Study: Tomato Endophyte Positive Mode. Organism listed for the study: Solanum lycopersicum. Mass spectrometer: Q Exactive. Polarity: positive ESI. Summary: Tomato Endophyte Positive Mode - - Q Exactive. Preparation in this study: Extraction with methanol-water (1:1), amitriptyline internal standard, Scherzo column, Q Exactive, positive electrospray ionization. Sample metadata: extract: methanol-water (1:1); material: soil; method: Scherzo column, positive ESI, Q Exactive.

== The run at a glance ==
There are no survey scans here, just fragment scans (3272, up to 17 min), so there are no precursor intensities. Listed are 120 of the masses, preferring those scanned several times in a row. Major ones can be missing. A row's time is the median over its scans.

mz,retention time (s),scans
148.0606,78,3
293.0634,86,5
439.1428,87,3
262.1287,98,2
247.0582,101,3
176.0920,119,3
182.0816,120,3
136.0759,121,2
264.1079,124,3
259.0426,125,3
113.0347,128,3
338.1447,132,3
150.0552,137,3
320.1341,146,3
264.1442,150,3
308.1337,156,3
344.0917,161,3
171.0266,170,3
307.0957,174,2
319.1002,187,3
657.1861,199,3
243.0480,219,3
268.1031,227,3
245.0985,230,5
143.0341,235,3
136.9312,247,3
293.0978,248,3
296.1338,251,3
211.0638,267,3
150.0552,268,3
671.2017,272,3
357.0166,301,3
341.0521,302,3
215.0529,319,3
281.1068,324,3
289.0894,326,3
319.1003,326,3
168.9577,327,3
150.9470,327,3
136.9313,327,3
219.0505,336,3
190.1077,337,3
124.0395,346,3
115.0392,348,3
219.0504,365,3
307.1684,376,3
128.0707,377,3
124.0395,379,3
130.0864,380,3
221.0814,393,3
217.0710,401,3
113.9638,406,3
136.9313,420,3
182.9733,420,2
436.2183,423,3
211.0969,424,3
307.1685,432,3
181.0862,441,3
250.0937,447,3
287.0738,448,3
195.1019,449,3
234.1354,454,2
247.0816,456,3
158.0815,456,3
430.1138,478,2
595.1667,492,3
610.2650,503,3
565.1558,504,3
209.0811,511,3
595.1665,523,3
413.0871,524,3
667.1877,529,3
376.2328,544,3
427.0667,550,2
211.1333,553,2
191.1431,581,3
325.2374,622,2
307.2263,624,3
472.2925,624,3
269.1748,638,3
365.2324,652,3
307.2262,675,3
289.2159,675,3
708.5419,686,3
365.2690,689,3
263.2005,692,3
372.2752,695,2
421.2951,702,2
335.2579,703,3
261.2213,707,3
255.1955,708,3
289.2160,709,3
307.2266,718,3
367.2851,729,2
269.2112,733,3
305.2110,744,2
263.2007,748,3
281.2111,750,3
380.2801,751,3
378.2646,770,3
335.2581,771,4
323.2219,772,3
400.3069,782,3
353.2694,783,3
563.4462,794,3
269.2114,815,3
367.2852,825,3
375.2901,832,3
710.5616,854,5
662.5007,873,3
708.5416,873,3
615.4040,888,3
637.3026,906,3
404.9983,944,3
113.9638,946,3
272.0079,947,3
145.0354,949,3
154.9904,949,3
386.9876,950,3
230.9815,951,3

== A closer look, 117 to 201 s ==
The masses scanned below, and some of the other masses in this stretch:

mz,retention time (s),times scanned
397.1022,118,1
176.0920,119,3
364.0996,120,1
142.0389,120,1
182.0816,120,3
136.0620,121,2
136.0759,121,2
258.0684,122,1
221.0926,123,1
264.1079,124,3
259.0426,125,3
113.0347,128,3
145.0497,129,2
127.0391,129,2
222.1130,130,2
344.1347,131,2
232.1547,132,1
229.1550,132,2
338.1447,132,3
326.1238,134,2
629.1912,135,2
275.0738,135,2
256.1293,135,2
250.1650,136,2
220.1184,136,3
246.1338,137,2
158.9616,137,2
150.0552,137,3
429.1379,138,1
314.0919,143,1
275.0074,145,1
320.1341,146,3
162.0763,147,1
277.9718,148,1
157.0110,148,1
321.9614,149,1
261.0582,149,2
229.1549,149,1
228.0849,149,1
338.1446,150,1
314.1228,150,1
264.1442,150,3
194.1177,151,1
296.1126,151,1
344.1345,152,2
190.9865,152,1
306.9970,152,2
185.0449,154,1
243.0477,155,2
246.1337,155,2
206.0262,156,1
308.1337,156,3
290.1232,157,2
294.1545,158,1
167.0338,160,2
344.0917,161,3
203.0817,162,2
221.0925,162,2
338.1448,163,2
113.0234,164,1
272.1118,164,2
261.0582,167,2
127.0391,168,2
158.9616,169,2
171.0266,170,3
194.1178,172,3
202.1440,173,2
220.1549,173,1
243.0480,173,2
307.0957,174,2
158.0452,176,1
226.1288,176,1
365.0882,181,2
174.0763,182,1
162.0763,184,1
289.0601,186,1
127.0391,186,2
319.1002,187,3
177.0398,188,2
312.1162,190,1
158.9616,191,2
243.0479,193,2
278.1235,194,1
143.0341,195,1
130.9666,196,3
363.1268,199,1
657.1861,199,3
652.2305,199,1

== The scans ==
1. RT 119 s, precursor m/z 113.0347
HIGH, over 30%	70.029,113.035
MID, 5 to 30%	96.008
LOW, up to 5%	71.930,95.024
Assigned product ions: 96.008 C4H2NO2+, 95.024 C4H3N2O+, 70.029 C3H4NO+. Likely Uracil, O=c1cc[nH]c(=O)[nH]1 (C4H4N2O2, [M+H]+). Likely class: Diazines.
Ranked candidates for C4H4N2O2 [M+H]+:
- Uracil, O=c1cc[nH]c(=O)[nH]1: 0.79
- not listed: 0.21

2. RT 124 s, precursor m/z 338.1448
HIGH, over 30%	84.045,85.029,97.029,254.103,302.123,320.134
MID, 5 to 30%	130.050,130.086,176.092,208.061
Assigned ions: 320.134 C13H22NO8+, 302.123 C13H20NO7+. Ion C13H24NO9+, likely [M+H]+ of C13H23NO9; structure open.
Ranked candidates for C13H23NO9 [M+H]+:
- CCOC(=O)CCC(NCC(=O)C(O)C(O)C(O)CO)C(=O)O (in silico): 0.15
- not listed: 0.85

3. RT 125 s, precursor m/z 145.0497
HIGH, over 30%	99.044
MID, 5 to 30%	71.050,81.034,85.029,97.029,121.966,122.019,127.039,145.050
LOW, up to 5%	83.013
Peaks explained: 99.044 C5H7O2+, 85.029 C4H5O2+. Composition C6H9O4+; not identified further.

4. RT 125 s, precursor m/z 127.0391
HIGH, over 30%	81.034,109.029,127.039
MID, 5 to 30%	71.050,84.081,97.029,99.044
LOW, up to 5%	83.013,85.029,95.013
Assigned product ions: 109.029 C6H5O2+, 81.034 C5H5O+. The ion is best explained as C6H7O3+.

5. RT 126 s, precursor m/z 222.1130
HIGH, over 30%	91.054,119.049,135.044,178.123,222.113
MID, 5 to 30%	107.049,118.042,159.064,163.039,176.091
Peaks explained: 178.123 C11H16NO+, 119.049 C8H7O+, 91.054 C7H7+. Composition C12H16NO3+; not identified further.

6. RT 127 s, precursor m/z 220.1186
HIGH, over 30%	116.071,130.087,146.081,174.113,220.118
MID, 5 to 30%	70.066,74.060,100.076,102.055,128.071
Assigned ions: 174.113 C8H16NO3+, 146.081 C6H12NO3+, 130.087 C6H12NO2+, 128.071 C6H10NO2+, 116.071 C5H10NO2+, 100.076 C5H10NO+. Ion C9H18NO5+, likely [M+H]+ of C9H17NO5; structure open. Likely class: Carboxylic acids and derivatives.
Ranked candidates for C9H17NO5 [M+H]+:
- CC(C)C(NC(C(=O)O)C(C)O)C(=O)O: 0.28
- not listed: 0.72

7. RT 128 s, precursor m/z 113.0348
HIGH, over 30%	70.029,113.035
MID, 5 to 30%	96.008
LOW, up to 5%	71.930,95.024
Assigned ions: 96.008 C4H2NO2+, 95.024 C4H3N2O+, 70.029 C3H4NO+. Composition C4H5N2O2+; not identified further.

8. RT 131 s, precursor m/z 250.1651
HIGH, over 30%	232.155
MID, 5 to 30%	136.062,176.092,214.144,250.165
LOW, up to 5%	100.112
Fragments: 232.155 C11H22NO4+, 214.144 C11H20NO3+, 176.092 C7H14NO4+. Ion C11H24NO5+, likely [M+H]+ of C11H23NO5; structure open.
Ranked candidates for C11H23NO5 [M+H]+:
- 3,4,5,6-tetrahydroxy-2-(pentylamino)hexanal, CCCCCNC(C=O)C(O)C(O)C(O)CO: 0.09
- CC(C)CCNCC1OC(O)(CO)C(O)C1O: 0.04
- CC(C)CCNC(C=O)C(O)C(O)C(O)CO (in silico): 0.03
- not listed: 0.84

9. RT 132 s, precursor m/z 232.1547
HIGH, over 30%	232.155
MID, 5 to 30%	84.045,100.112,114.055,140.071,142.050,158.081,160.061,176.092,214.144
Peaks explained: 214.144 C11H20NO3+, 176.092 C7H14NO4+, 160.061 C6H10NO4+, 114.055 C5H8NO2+, 100.112 C6H14N+, 84.045 C4H6NO+. Composition C11H22NO4+; not identified further.

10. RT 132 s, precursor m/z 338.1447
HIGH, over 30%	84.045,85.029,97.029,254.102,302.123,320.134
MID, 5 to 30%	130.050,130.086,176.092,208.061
Fragment formulas: 320.134 C13H22NO8+, 302.123 C13H20NO7+, 254.102 C12H16NO5+, 97.029 C5H5O2+. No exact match. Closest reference: a known compound, O=CC(NC(CCC(=O)O)C(=O)O)C(O)C(O)C(O)CO ([M+H]+ 310.1133), shifted by +28.0313 (+C2H4). That gives C13H23NO9 ([M+H]+). The link is tentative.

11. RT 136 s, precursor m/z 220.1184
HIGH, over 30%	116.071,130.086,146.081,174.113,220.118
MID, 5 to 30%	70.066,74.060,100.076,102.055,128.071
Assigned ions: 174.113 C8H16NO3+, 146.081 C6H12NO3+, 130.086 C6H12NO2+, 116.071 C5H10NO2+. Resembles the [M+H]+ spectrum of 2-Amino-4-ethoxy-3-hydroxybutanoic acid (CCOCC(O)C(N)C(=O)O, m/z 164.0917); the precursor differs by +C3H4O. Ion C9H18NO5+, neutral C9H17NO5. The formula is firmer than the structure.

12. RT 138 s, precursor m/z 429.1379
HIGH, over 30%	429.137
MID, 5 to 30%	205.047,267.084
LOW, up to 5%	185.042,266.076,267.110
Fragments: 267.084 C11H16NaO6+, 205.047 C9H10NaO4+, 185.042 C6H10NaO5+. [M+Na]+ of C17H26O11; a weak lead is COc1cc(C(O)C(O)CO)cc(OC)c1OC1OC(CO)C(O)C(O)C1O or something close to it.

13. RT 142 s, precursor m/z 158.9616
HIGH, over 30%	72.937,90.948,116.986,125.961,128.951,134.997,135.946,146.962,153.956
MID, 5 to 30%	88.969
Likely salt cluster ion.

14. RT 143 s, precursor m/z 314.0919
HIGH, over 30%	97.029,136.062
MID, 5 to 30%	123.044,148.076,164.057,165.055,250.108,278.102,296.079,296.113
Assigned product ions: 136.062 C5H6N5+, 97.029 C5H5O2+. [M+H]+ of C11H15N5O4S; a weak lead is 5'-Deoxy-5'-(methylsulfinyl)adenosine, C[S+]([O-])CC1OC(n2cnc3c(N)ncnc32)C(O)C1O or something close to it.
Ranked candidates for C11H15N5O4S [M+H]+:
- 5'-Deoxy-5'-(methylsulfinyl)adenosine, C[S+]([O-])CC1OC(n2cnc3c(N)ncnc32)C(O)C1O: 0.31
- not listed: 0.69

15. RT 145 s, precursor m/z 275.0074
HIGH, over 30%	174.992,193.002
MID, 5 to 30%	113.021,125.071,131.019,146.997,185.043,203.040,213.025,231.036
Likely metal adduct ion. This scan alone may not settle the call.

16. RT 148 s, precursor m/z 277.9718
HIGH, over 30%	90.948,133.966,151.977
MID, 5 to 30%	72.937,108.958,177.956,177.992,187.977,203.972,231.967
Likely inorganic or metal-containing ion.

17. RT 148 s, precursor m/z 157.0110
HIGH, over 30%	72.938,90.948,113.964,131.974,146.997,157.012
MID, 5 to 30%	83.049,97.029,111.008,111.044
Tentative composition C4H6NaO5+. Some main peaks are unassigned, so the spectrum may be mixed.

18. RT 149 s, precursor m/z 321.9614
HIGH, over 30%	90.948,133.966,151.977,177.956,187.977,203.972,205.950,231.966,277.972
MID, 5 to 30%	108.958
Likely inorganic or metal-containing ion.

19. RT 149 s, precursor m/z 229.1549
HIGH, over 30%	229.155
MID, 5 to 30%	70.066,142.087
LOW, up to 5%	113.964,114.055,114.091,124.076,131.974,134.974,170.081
Fragment formulas: 142.087 C7H12NO2+, 70.066 C4H8N+. [M]+ of C11H21N2O3; best candidate, uncertain: Tmap, CC(C(=O)N1CCCC1C(=O)[O-])[N+](C)(C)C.
Ranked candidates for C11H20N2O3 [M]+:
- Tmap, CC(C(=O)N1CCCC1C(=O)[O-])[N+](C)(C)C: 0.68
- not listed: 0.32

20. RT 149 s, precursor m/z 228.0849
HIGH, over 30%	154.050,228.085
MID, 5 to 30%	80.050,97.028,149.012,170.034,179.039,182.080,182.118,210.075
Tentative composition C8H15NNaO5+. This scan alone may not settle the call.

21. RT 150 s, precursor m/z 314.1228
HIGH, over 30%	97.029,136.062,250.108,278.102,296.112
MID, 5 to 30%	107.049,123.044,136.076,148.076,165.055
Assigned product ions: 296.112 C14H18NO6+, 278.102 C14H16NO5+, 250.108 C13H16NO4+, 165.055 C9H9O3+, 123.044 C7H7O2+, 97.029 C5H5O2+. Tentative composition C14H20NO7+.

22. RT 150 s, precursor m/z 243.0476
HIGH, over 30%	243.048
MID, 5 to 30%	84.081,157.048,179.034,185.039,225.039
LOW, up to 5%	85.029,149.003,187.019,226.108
Precursor loses C3H2O3 to 157.048. Low-mass fragments fit 85.029 C4H5O2+.

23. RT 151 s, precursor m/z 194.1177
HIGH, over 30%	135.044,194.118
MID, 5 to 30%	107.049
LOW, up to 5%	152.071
Assigned ions: 152.071 C8H10NO2+, 135.044 C8H7O2+, 107.049 C7H7O+. [M]+ of C11H16NO2; a weak lead is (4-carboxyphenyl)methyl-trimethylazanium, C[N+](C)(C)Cc1ccc(C(=O)O)cc1 or something close to it.
Ranked candidates for C11H16NO2 [M]+:
- (4-carboxyphenyl)methyl-trimethylazanium, C[N+](C)(C)Cc1ccc(C(=O)O)cc1: 0.33
- (3-carboxyphenyl)methyl-trimethylazanium, C[N+](C)(C)Cc1cccc(C(=O)O)c1: 0.06
- not listed: 0.61

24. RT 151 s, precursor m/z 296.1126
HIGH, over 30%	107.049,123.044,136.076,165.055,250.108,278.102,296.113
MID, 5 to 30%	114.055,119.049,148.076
Fragments: 278.102 C14H16NO5+, 250.108 C13H16NO4+, 165.055 C9H9O3+, 136.076 C8H10NO+, 123.044 C7H7O2+, 107.049 C7H7O+. Composition C14H18NO6+; not identified further.

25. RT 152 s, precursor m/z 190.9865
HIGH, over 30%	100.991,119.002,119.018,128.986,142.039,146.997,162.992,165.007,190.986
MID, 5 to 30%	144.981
Reads as calcium adduct ion (CaC4H7O6+).

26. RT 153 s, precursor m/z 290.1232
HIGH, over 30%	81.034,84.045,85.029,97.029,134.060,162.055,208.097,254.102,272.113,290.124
Composition C12H20NO7+; not identified further.

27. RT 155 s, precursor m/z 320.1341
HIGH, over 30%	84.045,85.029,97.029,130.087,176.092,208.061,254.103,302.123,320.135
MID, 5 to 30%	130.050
Fragment formulas: 302.123 C13H20NO7+, 254.103 C12H16NO5+. Composition C13H22NO8+; not identified further.

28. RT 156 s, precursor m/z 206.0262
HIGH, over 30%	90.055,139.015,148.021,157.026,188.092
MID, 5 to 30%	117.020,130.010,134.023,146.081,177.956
No confident match or formula.

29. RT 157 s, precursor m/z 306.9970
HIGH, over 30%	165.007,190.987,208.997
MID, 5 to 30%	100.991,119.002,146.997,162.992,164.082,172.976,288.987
Reads as calcium adduct ion (CaC8H11O10+).

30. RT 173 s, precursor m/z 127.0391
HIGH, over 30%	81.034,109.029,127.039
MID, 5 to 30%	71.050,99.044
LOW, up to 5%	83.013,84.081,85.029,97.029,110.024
Precursor loses H2O to 109.029, CO to 99.044, CH2O to 97.029, CH2O2 to 81.034. Low-mass fragments fit 109.029 C6H5O2+, 99.044 C5H7O2+, 97.029 C5H5O2+, 81.034 C5H5O+, 71.050 C4H7O+.

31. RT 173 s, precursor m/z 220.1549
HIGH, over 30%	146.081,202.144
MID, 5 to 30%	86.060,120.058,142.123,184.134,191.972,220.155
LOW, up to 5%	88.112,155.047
Fragment formulas: 202.144 C10H20NO3+, 146.081 C6H12NO3+. Ion C10H22NO4+, likely [M+H]+ of C10H21NO4; structure open.

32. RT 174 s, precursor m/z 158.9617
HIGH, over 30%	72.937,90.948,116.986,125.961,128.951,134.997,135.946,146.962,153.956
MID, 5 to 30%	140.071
Likely salt cluster ion.

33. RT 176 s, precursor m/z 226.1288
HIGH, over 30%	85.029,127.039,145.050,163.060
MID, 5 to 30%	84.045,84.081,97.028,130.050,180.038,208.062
Tentative composition C8H20NO6+. The call may need more than this one scan.

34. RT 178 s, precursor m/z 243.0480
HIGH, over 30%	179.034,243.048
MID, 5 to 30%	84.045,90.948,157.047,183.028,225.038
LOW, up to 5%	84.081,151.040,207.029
Composition C8H12NaO7+; not identified further. This scan alone may not settle the call.

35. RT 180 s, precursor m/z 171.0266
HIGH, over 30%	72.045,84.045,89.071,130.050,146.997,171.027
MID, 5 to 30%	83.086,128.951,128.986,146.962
Tentative composition C5H8NaO5+. This scan alone may not settle the call. Some main peaks are unassigned, so the spectrum may be mixed.

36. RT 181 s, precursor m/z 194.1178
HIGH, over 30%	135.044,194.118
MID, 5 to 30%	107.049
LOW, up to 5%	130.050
Fragments: 135.044 C8H7O2+, 107.049 C7H7O+. [M]+ of C11H16NO2; a weak lead is (4-carboxyphenyl)methyl-trimethylazanium, C[N+](C)(C)Cc1ccc(C(=O)O)cc1 or something close to it.
Ranked candidates for C11H16NO2 [M]+:
- (4-carboxyphenyl)methyl-trimethylazanium, C[N+](C)(C)Cc1ccc(C(=O)O)cc1: 0.33
- (3-carboxyphenyl)methyl-trimethylazanium, C[N+](C)(C)Cc1cccc(C(=O)O)c1: 0.06
- not listed: 0.61

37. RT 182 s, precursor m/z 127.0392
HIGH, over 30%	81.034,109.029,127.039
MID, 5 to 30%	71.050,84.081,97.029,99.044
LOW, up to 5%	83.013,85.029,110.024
Precursor loses H2O to 109.029, CO to 99.044, CH2O to 97.029, CH2O2 to 81.034. Low-mass fragments fit 109.029 C6H5O2+, 99.044 C5H7O2+, 97.029 C5H5O2+, 81.034 C5H5O+, 71.050 C4H7O+.

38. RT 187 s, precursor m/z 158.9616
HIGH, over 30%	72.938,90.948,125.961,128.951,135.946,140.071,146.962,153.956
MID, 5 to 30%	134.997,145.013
Likely salt cluster ion.

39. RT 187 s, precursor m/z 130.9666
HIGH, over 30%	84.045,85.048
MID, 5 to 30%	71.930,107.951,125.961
Reads as iron adduct ion (FeC2H5NO2+).

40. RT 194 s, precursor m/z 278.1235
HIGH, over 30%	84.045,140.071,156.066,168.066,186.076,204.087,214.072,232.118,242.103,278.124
Fragment formulas: 232.118 C10H18NO5+, 204.087 C8H14NO5+, 168.066 C8H10NO3+, 84.045 C4H6NO+. Ion C11H20NO7+, likely [M+H]+ of C11H19NO7; structure open.

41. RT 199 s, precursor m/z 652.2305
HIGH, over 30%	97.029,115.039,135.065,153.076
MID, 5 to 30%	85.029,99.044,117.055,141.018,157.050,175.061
Fragments: 153.076 C5H13O5+, 97.029 C5H5O2+. Tentative composition C23H42NO20+.
Ranked candidates for C23H38O20 [M+NH4]+:
- CC1OC(OC2C(CO)OC(O)C(OC3OC(C(=O)O)C(OC4OCC(O)C(O)C4O)C(O)C3O)C2O)C(O)C(O)C1O: 0.10
- CC1OC(OC2C(O)C(CO)OC(OC3C(O)OC(C(=O)O)C(O)C3OC3OCC(O)C(O)C3O)C2O)C(O)C(O)C1O: 0.09
- CC1OC(OC2C(CO)OC(OC3C(C(=O)O)OC(O)C(O)C3O)C(O)C2O)C(OC2OC(CO)C(O)C2O)C(O)C1O: 0.05
- not listed: 0.76

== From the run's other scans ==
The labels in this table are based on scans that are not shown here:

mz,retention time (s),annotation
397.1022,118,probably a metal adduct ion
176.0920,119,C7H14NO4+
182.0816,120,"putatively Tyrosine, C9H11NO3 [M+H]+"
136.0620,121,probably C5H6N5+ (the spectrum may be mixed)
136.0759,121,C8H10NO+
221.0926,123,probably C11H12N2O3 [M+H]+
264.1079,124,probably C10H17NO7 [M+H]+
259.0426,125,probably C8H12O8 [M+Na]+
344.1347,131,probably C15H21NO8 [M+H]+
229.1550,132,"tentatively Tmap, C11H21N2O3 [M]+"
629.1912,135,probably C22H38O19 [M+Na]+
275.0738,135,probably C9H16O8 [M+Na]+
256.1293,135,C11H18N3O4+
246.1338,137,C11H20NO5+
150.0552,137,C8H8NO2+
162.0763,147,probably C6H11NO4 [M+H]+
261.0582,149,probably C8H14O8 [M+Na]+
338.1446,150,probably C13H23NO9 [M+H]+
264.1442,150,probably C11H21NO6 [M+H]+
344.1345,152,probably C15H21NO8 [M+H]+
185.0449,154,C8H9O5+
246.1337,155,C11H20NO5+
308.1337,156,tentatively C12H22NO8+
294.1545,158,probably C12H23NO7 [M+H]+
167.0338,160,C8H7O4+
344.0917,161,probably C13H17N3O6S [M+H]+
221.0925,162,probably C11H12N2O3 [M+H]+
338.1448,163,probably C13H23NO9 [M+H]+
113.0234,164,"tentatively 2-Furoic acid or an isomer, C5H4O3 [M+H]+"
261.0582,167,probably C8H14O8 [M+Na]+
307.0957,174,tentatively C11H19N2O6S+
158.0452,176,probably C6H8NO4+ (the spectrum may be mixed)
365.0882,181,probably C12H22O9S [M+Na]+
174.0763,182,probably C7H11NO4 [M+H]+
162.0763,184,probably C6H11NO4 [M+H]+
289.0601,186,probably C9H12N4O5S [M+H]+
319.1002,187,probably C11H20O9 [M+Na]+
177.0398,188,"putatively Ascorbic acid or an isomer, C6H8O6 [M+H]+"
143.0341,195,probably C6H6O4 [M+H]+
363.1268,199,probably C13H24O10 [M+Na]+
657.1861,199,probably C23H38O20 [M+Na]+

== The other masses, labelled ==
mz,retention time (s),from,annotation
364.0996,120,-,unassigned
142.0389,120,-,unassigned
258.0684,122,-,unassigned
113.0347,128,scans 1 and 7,"likely Uracil, C4H4N2O2 [M+H]+"
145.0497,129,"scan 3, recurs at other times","C6H9O4+ (perhaps background, or a peak's tail)"
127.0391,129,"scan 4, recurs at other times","C6H7O3+ (perhaps background, or a peak's tail)"
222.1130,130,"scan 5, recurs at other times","C12H16NO3+ (perhaps background, or a peak's tail)"
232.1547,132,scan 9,C11H22NO4+
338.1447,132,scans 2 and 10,probably C13H23NO9 [M+H]+
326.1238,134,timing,probably [M+H-H2O]+ of the molecule that gives 344.1347 (C15H21NO8)
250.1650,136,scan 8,probably C11H23NO5 [M+H]+
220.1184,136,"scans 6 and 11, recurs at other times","probably C9H17NO5 [M+H]+ (perhaps background, or a peak's tail)"
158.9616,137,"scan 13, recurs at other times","probably a salt cluster ion (perhaps background, or a peak's tail)"
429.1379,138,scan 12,"tentatively COc1cc(C(O)C(O)CO)cc(OC)c1OC1OC(CO)C(O)C(O)C1O or an isomer, C17H26O11 [M+Na]+"
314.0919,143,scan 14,"tentatively 5'-Deoxy-5'-(methylsulfinyl)adenosine or an isomer, C11H15N5O4S [M+H]+"
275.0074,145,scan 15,probably a metal adduct ion
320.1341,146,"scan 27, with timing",probably [M+H-H2O]+ of the molecule that gives 338.1446 (C13H23NO9)
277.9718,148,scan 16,probably an inorganic or metal-containing ion
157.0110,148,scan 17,tentatively C4H6NaO5+ (the spectrum may be mixed)
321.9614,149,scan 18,probably an inorganic or metal-containing ion
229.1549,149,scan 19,"tentatively Tmap, C11H21N2O3 [M]+"
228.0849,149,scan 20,tentatively C8H15NNaO5+
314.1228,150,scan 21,tentatively C14H20NO7+
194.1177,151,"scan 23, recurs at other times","tentatively (4-carboxyphenyl)methyl-trimethylazanium or an isomer, C11H16NO2 [M]+, usually a lab contaminant (perhaps background, or a peak's tail)"
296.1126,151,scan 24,C14H18NO6+
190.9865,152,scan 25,probably a calcium adduct ion
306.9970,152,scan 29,probably a calcium adduct ion
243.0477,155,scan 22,unassigned
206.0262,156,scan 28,unassigned
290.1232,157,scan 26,C12H20NO7+
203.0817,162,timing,probably [M+H-H2O]+ of the molecule that gives 221.0925 (C11H12N2O3)
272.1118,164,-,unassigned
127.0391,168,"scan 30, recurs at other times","unassigned (perhaps background, or a peak's tail)"
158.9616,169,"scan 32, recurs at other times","probably a salt cluster ion (perhaps background, or a peak's tail)"
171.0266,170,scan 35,tentatively C5H8NaO5+ (the spectrum may be mixed)
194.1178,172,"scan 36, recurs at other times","tentatively (4-carboxyphenyl)methyl-trimethylazanium or an isomer, C11H16NO2 [M]+, usually a lab contaminant (perhaps background, or a peak's tail)"
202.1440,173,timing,probably [M+H-H2O]+ of the molecule that gives 220.1549 (C10H21NO4)
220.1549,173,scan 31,probably C10H21NO4 [M+H]+
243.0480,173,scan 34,probably C8H12NaO7+
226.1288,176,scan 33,tentatively C8H20NO6+
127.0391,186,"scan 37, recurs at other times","unassigned (perhaps background, or a peak's tail)"
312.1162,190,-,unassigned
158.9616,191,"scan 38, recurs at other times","probably a salt cluster ion (perhaps background, or a peak's tail)"
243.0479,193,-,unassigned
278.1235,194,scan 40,probably C11H19NO7 [M+H]+
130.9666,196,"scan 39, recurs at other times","probably an iron adduct ion (perhaps background, or a peak's tail)"
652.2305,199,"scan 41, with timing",probably [M+NH4]+ of the molecule that gives 657.1861 (C23H38O20)

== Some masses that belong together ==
- At 131 s, 2 masses probably come from one molecule, C15H21NO8: 344.1347 [M+H]+ and 326.1238 [M+H-H2O]+.
- At 150 s, 2 masses probably come from one molecule, C13H23NO9: 338.1446 [M+H]+ and 320.1341 [M+H-H2O]+.
- At 162 s, 2 masses probably come from one molecule, C11H12N2O3: 221.0925 [M+H]+ and 203.0817 [M+H-H2O]+.
- At 173 s, 2 masses probably come from one molecule, C10H21NO4: 220.1549 [M+H]+ and 202.1440 [M+H-H2O]+.
- At 199 s, 2 masses probably come from one molecule, C23H38O20: 657.1861 [M+Na]+ and 652.2305 [M+NH4]+.